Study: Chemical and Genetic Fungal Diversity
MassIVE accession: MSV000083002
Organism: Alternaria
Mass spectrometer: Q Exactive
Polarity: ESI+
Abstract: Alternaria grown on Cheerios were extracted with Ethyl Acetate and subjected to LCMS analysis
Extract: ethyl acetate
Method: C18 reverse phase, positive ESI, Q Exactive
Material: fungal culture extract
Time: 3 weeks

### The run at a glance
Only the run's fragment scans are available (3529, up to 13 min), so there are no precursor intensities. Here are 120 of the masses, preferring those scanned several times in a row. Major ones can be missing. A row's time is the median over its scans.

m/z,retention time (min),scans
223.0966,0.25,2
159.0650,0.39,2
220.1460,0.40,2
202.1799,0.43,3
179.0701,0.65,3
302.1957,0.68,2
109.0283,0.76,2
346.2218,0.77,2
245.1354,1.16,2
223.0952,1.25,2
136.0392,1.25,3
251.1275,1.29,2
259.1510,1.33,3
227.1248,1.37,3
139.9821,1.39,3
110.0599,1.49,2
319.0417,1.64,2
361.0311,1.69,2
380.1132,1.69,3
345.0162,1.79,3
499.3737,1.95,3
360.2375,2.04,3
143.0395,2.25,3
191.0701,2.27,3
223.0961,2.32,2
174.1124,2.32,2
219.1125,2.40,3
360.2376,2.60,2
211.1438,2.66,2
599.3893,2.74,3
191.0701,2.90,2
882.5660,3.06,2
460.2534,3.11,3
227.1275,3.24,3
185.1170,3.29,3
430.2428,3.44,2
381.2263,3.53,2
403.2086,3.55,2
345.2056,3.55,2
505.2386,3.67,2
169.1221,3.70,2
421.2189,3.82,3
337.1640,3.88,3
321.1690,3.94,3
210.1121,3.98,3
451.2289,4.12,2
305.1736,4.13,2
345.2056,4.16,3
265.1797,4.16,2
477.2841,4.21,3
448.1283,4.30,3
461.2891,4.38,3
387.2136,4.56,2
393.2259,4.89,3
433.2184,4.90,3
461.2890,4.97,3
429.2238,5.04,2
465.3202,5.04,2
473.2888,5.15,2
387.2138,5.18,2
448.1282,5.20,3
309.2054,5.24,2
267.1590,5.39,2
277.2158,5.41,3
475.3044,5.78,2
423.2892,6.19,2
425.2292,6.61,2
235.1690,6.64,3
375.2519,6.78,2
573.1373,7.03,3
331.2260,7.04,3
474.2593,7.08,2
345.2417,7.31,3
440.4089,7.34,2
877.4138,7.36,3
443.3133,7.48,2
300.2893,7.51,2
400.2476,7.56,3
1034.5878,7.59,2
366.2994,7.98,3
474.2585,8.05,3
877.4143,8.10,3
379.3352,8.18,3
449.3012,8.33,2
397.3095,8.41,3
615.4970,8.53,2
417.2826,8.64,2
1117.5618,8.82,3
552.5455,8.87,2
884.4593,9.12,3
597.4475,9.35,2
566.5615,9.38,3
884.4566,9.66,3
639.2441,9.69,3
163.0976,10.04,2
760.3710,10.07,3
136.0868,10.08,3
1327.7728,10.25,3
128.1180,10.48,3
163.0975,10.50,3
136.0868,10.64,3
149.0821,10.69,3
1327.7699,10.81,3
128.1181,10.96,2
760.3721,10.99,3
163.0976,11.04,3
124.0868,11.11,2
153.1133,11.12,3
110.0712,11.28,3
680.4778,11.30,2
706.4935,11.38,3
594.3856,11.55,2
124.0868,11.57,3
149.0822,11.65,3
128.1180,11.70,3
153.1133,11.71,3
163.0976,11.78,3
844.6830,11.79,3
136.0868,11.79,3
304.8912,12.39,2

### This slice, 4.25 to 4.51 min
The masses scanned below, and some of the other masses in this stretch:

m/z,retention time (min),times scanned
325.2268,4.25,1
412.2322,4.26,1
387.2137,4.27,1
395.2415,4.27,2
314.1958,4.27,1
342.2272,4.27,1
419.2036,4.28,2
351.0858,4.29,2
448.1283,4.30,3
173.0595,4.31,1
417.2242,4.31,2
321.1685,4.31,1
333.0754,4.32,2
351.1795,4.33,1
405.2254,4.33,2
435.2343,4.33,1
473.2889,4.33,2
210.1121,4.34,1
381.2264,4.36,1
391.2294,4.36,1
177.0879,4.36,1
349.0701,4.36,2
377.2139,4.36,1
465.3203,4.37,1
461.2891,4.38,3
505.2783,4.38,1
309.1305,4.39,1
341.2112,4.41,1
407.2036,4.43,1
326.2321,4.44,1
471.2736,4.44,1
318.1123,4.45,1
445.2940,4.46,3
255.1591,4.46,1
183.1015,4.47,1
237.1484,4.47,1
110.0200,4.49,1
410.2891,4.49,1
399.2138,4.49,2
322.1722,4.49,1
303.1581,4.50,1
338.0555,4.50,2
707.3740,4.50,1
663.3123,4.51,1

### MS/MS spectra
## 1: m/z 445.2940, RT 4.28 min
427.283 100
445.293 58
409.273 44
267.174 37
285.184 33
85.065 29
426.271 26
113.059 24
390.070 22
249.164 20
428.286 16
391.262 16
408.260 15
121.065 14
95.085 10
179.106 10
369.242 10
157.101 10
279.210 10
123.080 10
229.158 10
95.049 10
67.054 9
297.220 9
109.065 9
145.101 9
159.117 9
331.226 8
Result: Composition C27H41O5+; not identified further. Estimated probability 1.00. Class: Steroids and steroid derivatives.
Peaks:
445.293: precursor
427.283: C27H39O4+ (H2O lost)
409.273: C27H37O3+ (2 H2O lost)
391.262: C27H35O2+ (3 H2O lost)
369.242: C24H33O3+ (C3H8O2 lost)
331.226: C21H31O3+
285.184: C19H25O2+
279.210: C21H27+
267.174: C19H23O+
229.158: C16H21O+
179.106: C11H15O2+
159.117: C12H15+
157.101: C12H13+
145.101: C11H13+
123.080: C8H11O+
121.065: C8H9O+
113.059: C6H9O2+
109.065: C7H9O+
95.085: C7H11+
95.049: C6H7O+
85.065: C5H9O+
67.054: C5H7+

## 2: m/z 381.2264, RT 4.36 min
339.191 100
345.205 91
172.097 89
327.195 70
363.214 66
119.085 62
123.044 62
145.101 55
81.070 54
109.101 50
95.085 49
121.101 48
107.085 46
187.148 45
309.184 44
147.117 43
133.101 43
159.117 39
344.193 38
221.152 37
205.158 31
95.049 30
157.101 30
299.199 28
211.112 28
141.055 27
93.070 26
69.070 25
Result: Ion C21H33O6+, likely [M+H]+ of C21H32O6; structure open. Estimated probability 0.78.
Peaks:
345.205: C21H29O4+ (2 H2O lost)
327.195: C21H27O3+ (3 H2O lost)
309.184: C21H25O2+
299.199: C20H27O2+
205.158: C14H21O+
187.148: C14H19+
159.117: C12H15+
157.101: C12H13+
147.117: C11H15+
145.101: C11H13+
141.055: C7H9O3+
133.101: C10H13+
123.044: C7H7O2+
119.085: C9H11+
109.101: C8H13+
107.085: C8H11+
95.085: C7H11+
95.049: C6H7O+
93.070: C7H9+
81.070: C6H9+
69.070: C5H9+

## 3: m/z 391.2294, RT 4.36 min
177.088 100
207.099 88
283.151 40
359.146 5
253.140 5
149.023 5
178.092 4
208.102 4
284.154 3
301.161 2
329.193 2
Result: [M+H]+ of Hexa(methoxymethyl)melamine (C15H30N6O6); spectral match. COCN(COC)c1nc(N(COC)COC)nc(N(COC)COC)n1. Compound class: Organonitrogen compounds.
Peaks:
329.193: C13H25N6O4+ (C2H6O2 lost)
301.161: C11H21N6O4+ (C4H10O2 lost)
207.099: C8H11N6O+
177.088: C7H9N6+

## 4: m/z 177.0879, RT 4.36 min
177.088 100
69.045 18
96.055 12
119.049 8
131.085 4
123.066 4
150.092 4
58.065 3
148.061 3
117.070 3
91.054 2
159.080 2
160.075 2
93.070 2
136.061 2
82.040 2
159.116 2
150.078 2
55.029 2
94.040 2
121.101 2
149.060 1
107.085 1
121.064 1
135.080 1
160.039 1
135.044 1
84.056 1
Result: Ion formula probably C7H9N6+. Estimated probability 0.81.
Peaks:
177.088: precursor
150.078: C6H8N5+ (HCN lost)
148.061: C6H6N5+ (CH3N lost)
136.061: C5H6N5+ (C2H3N lost)
123.066: C5H7N4+ (C2H2N2 lost)
96.055: C4H6N3+ (C3H3N3 lost)
94.040: C4H4N3+ (C3H5N3 lost)
84.056: C3H6N3+ (C4H3N3 lost)
82.040: C3H4N3+ (C4H5N3 lost)
69.045: C3H5N2+
55.029: C2H3N2+

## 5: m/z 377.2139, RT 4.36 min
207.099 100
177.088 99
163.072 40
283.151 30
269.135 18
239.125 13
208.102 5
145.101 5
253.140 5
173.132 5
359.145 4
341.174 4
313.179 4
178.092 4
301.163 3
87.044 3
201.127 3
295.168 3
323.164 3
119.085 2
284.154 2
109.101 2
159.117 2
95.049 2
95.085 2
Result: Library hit: COCN(CO)c1nc(N(COC)COC)nc(N(COC)COC)n1; C14H28N6O6; [M+H]+.
Peaks:
283.151: C11H19N6O3+
253.140: C9H21N2O6+
207.099: C8H11N6O+
177.088: C7H9N6+
163.072: C6H7N6+
119.085: C9H11+
109.101: C8H13+
95.085: C7H11+
95.049: C6H7O+

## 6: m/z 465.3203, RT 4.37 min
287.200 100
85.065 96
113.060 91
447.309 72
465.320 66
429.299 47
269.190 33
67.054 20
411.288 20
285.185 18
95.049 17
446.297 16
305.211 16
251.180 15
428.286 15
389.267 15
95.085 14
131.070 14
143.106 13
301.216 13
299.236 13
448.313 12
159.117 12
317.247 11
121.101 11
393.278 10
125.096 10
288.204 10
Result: Composition C27H45O6+; not identified further. This scan alone may not settle the call. Estimated probability 0.93.
Peaks:
465.320: precursor
447.309: C27H43O5+ (H2O lost)
429.299: C27H41O4+ (2 H2O lost)
411.288: C27H39O3+ (3 H2O lost)
393.278: C27H37O2+
389.267: C24H37O4+ (C3H8O2 lost)
317.247: C21H33O2+
305.211: C19H29O3+
301.216: C20H29O2+
299.236: C21H31O+
287.200: C19H27O2+
251.180: C19H23+
159.117: C12H15+
143.106: C8H15O2+
131.070: C6H11O3+
125.096: C8H13O+
113.060: C6H9O2+
95.085: C7H11+
95.049: C6H7O+
85.065: C5H9O+
67.054: C5H7+

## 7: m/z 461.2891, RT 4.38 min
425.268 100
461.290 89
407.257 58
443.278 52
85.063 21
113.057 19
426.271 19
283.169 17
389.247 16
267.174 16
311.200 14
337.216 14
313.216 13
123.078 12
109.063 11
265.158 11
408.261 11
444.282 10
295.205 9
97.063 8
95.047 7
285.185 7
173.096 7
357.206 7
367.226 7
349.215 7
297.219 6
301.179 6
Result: Ion C27H41O6+, likely [M+H]+ of C27H40O6; structure open. Estimated probability 0.76.
Peaks:
461.290: precursor
443.278: C27H39O5+ (H2O lost)
425.268: C27H37O4+ (2 H2O lost)
407.257: C27H35O3+ (3 H2O lost)
389.247: C27H33O2+
367.226: C24H31O3+
357.206: C22H29O4+
349.215: C24H29O2+
313.216: C21H29O2+
311.200: C21H27O2+
301.179: C19H25O3+
295.205: C21H27O+
285.185: C19H25O2+
283.169: C19H23O2+
267.174: C19H23O+
173.096: C12H13O+

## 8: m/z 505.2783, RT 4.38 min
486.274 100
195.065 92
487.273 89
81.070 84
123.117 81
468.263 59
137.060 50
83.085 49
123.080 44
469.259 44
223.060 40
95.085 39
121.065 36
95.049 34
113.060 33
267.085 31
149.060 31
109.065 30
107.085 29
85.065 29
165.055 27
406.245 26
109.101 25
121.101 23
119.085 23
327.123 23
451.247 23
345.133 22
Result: Composition C28H41O8+; not identified further. Estimated probability 0.93.
Peaks:
469.259: C28H37O6+ (2 H2O lost)
451.247: C28H35O5+ (3 H2O lost)
345.133: C19H21O6+
267.085: C13H15O6+
223.060: C11H11O5+
195.065: C10H11O4+
165.055: C9H9O3+
149.060: C9H9O2+
137.060: C8H9O2+
123.117: C9H15+
123.080: C8H11O+
121.065: C8H9O+
119.085: C9H11+
113.060: C6H9O2+
109.101: C8H13+
109.065: C7H9O+
107.085: C8H11+
95.085: C7H11+
95.049: C6H7O+
85.065: C5H9O+
83.085: C6H11+
81.070: C6H9+

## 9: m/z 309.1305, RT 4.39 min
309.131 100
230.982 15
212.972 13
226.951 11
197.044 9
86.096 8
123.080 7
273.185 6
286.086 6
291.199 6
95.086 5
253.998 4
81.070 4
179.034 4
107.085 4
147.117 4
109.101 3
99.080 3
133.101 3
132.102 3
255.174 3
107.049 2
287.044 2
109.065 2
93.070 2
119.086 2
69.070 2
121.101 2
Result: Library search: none. No formula scored well. By mass alone: 147.117 C11H15+, 133.101 C10H13+, 132.102 C6H14NO2+, 123.080 C8H11O+, 119.086 C9H11+, 109.101 C8H13+, 109.065 C7H9O+, 107.085 C8H11+, 107.049 C7H7O+, 99.080 C6H11O+, 95.086 C7H11+, 93.070 C7H9+, 86.096 C5H12N+, 81.070 C6H9+, 69.070 C5H9+. Often a marker: 86.096 (leucine or isoleucine immonium); isomers are possible.

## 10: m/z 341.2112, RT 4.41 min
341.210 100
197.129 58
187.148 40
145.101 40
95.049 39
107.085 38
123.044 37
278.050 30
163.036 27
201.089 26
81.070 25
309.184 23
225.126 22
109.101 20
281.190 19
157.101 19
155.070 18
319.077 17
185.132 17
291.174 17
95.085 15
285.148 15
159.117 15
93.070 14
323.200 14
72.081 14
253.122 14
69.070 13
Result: Composition C22H29O3+; not identified further. Estimated probability 1.00.
Peaks:
341.210: precursor
323.200: C22H27O2+ (H2O lost)
309.184: C21H25O2+ (CH4O lost)
291.174: C21H23O+
285.148: C18H21O3+ (C4H8 lost)
281.190: C20H25O+ (C2H4O2 lost)
253.122: C17H17O2+ (C5H12O lost)
225.126: C16H17O+
187.148: C14H19+
185.132: C14H17+
159.117: C12H15+
157.101: C12H13+
155.070: C8H11O3+
145.101: C11H13+
123.044: C7H7O2+
109.101: C8H13+
107.085: C8H11+
95.085: C7H11+
95.049: C6H7O+
93.070: C7H9+
81.070: C6H9+
69.070: C5H9+

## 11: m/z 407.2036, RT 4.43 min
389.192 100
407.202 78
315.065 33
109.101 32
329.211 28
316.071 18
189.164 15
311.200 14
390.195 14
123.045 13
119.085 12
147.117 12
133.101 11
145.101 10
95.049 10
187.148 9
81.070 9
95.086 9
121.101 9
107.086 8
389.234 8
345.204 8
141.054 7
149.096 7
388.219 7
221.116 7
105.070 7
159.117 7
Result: Ion formula probably C20H32NaO7+. Estimated probability 0.83.
Peaks:
407.202: precursor
389.192: C20H30NaO6+ (H2O lost)
345.204: C19H30NaO4+ (CH2O3 lost)
221.116: C13H17O3+
189.164: C14H21+
187.148: C14H19+
159.117: C12H15+
149.096: C10H13O+
147.117: C11H15+
145.101: C11H13+
141.054: C7H9O3+
133.101: C10H13+
123.045: C7H7O2+
119.085: C9H11+
109.101: C8H13+
107.086: C8H11+
105.070: C8H9+
95.086: C7H11+
95.049: C6H7O+
81.070: C6H9+

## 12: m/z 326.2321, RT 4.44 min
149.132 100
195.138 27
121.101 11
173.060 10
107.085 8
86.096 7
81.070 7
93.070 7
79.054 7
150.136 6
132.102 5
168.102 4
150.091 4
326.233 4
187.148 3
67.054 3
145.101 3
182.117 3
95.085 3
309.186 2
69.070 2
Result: Composition C18H32NO4+; not identified further. Estimated probability 1.00.
Peaks:
326.233: precursor
195.138: C12H19O2+
173.060: C11H9O2+
168.102: C9H14NO2+
149.132: C11H17+
132.102: C6H14NO2+
107.085: C8H11+
93.070: C7H9+
86.096: C5H12N+
81.070: C6H9+
79.054: C6H7+

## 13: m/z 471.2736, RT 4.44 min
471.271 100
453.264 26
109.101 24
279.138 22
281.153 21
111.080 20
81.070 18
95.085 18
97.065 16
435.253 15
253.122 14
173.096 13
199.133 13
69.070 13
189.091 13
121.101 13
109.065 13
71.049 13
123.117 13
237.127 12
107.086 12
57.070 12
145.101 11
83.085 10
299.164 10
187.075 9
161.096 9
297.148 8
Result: Composition C28H39O6+; not identified further. Estimated probability 0.96.
Peaks:
471.271: precursor
453.264: C28H37O5+ (H2O lost)
435.253: C28H35O4+ (2 H2O lost)
299.164: C19H23O3+
297.148: C19H21O3+
281.153: C19H21O2+
279.138: C19H19O2+
253.122: C17H17O2+
237.127: C17H17O+
199.133: C11H19O3+
189.091: C12H13O2+
187.075: C12H11O2+
173.096: C12H13O+
161.096: C11H13O+
145.101: C11H13+
123.117: C9H15+
111.080: C7H11O+
109.101: C8H13+
109.065: C7H9O+
107.086: C8H11+
97.065: C6H9O+
95.085: C7H11+
83.085: C6H11+
81.070: C6H9+
71.049: C4H7O+
69.070: C5H9+
57.070: C4H9+

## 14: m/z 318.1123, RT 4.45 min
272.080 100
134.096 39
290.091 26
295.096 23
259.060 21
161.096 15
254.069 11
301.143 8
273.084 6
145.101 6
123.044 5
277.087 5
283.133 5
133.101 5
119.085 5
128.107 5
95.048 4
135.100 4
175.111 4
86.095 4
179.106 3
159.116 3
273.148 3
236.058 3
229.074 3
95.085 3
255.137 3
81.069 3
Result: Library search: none. No formula scored well. By mass alone: 134.096 C9H12N+.

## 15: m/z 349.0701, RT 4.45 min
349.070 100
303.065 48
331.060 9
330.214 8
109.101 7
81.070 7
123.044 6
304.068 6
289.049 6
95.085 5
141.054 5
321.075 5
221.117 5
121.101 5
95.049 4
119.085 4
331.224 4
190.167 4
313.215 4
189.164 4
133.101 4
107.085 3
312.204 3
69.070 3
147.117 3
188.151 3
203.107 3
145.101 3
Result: Ion formula probably C20H13O6+. Estimated probability 0.77.
Peaks:
349.070: precursor
331.060: C20H11O5+ (H2O lost)
321.075: C19H13O5+ (CO lost)
303.065: C19H11O4+ (CH2O2 lost)

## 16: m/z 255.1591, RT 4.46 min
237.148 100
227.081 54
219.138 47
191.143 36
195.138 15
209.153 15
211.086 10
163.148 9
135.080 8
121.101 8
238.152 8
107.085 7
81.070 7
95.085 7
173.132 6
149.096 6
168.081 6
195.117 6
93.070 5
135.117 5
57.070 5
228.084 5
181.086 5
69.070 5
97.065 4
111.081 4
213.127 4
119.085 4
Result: Ion C14H23O4+, likely [M+H]+ of C14H22O4; structure open. Estimated probability 0.97.
Peaks:
237.148: C14H21O3+ (H2O lost)
219.138: C14H19O2+ (2 H2O lost)
209.153: C13H21O2+ (CH2O2 lost)
195.138: C12H19O2+ (C2H4O2 lost)
191.143: C13H19O+ (CH2O2 + H2O lost)
181.086: C10H13O3+ (C4H10O lost)
173.132: C13H17+
163.148: C12H19+ (C2H4O4 lost)
149.096: C10H13O+
135.117: C10H15+
135.080: C9H11O+
119.085: C9H11+
111.081: C7H11O+
107.085: C8H11+
97.065: C6H9O+
95.085: C7H11+
93.070: C7H9+
81.070: C6H9+
69.070: C5H9+
57.070: C4H9+

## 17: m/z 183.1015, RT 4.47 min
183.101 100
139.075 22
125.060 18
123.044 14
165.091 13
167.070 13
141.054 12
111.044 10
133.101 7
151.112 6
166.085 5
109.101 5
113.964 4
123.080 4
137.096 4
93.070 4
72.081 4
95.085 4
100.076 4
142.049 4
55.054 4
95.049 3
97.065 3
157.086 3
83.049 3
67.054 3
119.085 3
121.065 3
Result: Ion C10H15O3+, likely [M+H]+ of C10H14O3; structure open. Estimated probability 0.85.
Peaks:
183.101: precursor
167.070: C9H11O3+ (CH4 lost)
165.091: C10H13O2+ (H2O lost)
157.086: C8H13O3+ (C2H2 lost)
141.054: C7H9O3+ (C3H6 lost)
139.075: C8H11O2+ (C2H4O lost)
137.096: C9H13O+ (CH2O2 lost)
125.060: C7H9O2+ (C3H6O lost)
123.080: C8H11O+ (C2H4O2 lost)
123.044: C7H7O2+ (C3H8O lost)
121.065: C8H9O+ (C2H6O2 lost)
119.085: C9H11+ (CH2O2 + H2O lost)
111.044: C6H7O2+ (C4H8O lost)
109.101: C8H13+ (C2H2O3 lost)
97.065: C6H9O+ (C4H6O2 lost)
95.085: C7H11+ (C3H4O3 lost)
95.049: C6H7O+ (C4H8O2 lost)
93.070: C7H9+ (C3H6O3 lost)
83.049: C5H7O+
67.054: C5H7+
55.054: C4H7+

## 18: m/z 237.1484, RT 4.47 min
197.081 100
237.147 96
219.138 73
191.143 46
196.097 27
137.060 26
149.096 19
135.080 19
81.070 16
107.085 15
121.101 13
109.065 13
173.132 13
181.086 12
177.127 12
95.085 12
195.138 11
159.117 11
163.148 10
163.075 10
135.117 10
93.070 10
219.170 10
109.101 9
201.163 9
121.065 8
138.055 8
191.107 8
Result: Comes out with scan 16, and together they fit one molecule, C14H22O4, as [M+H]+ there and [M+H-H2O]+ here. That would make the ion C14H21O3+.
Peaks:
237.147: precursor
219.138: C14H19O2+ (H2O lost)
195.138: C12H19O2+ (C2H2O lost)
191.143: C13H19O+ (CH2O2 lost)
191.107: C12H15O2+ (C2H6O lost)
181.086: C10H13O3+ (C4H8 lost)
177.127: C12H17O+ (C2H4O2 lost)
173.132: C13H17+ (CH2O2 + H2O lost)
163.148: C12H19+ (C2H2O3 lost)
163.075: C10H11O2+ (C4H10O lost)
159.117: C12H15+ (C2H6O3 lost)
149.096: C10H13O+ (C4H8O2 lost)
137.060: C8H9O2+
135.117: C10H15+
135.080: C9H11O+
121.065: C8H9O+
109.101: C8H13+
109.065: C7H9O+
107.085: C8H11+
95.085: C7H11+
93.070: C7H9+
81.070: C6H9+

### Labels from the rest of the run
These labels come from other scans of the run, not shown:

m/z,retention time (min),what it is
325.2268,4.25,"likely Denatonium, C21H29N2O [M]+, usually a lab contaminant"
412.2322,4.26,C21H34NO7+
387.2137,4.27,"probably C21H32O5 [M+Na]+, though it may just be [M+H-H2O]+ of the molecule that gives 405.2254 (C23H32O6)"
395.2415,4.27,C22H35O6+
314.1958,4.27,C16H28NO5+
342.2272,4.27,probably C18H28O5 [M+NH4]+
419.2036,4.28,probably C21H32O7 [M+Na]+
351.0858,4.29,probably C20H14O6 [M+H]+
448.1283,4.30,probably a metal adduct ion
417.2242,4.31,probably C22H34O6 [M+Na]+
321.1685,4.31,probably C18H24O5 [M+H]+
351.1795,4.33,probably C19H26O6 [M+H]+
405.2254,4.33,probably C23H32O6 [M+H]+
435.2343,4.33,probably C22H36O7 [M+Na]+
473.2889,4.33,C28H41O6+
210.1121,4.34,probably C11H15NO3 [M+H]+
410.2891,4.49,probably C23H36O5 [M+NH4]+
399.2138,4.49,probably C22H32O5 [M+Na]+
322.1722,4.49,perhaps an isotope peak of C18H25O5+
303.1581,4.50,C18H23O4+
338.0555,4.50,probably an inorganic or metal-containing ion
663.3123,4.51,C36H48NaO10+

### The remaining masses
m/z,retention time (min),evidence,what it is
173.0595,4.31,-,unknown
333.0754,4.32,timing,probably [M+H-H2O]+ of the molecule that gives 351.0858 (C20H14O6)
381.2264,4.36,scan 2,probably C21H32O6 [M+H]+
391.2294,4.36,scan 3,"putatively Hexa(methoxymethyl)melamine, C15H30N6O6 [M+H]+, usually a lab contaminant"
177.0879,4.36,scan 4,tentatively C7H9N6+
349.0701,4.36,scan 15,tentatively C20H13O6+
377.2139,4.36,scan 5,"putatively COCN(CO)c1nc(N(COC)COC)nc(N(COC)COC)n1, C14H28N6O6 [M+H]+, usually a lab contaminant"
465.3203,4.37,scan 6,probably C27H45O6+
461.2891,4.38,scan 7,probably C27H40O6 [M+H]+
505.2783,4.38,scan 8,C28H41O8+
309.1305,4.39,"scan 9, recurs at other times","unknown (perhaps background, or a peak's tail)"
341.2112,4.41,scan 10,C22H29O3+
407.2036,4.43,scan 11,tentatively C20H32NaO7+
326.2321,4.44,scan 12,C18H32NO4+
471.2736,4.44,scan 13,C28H39O6+
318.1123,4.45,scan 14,unknown
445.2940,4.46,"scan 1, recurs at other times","C27H41O5+ (perhaps background, or a peak's tail)"
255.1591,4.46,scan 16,probably C14H22O4 [M+H]+
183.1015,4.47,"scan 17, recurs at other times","probably C10H14O3 [M+H]+ (perhaps background, or a peak's tail)"
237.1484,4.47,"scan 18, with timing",probably [M+H-H2O]+ of the molecule that gives 255.1591 (C14H22O4)
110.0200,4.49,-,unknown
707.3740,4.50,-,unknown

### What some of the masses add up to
- At 4.29 min, 2 masses probably come from one molecule, C20H14O6: 351.0858 [M+H]+ and 333.0754 [M+H-H2O]+.
- At 4.46 min, 2 masses probably come from one molecule, C14H22O4: 255.1591 [M+H]+ and 237.1484 [M+H-H2O]+.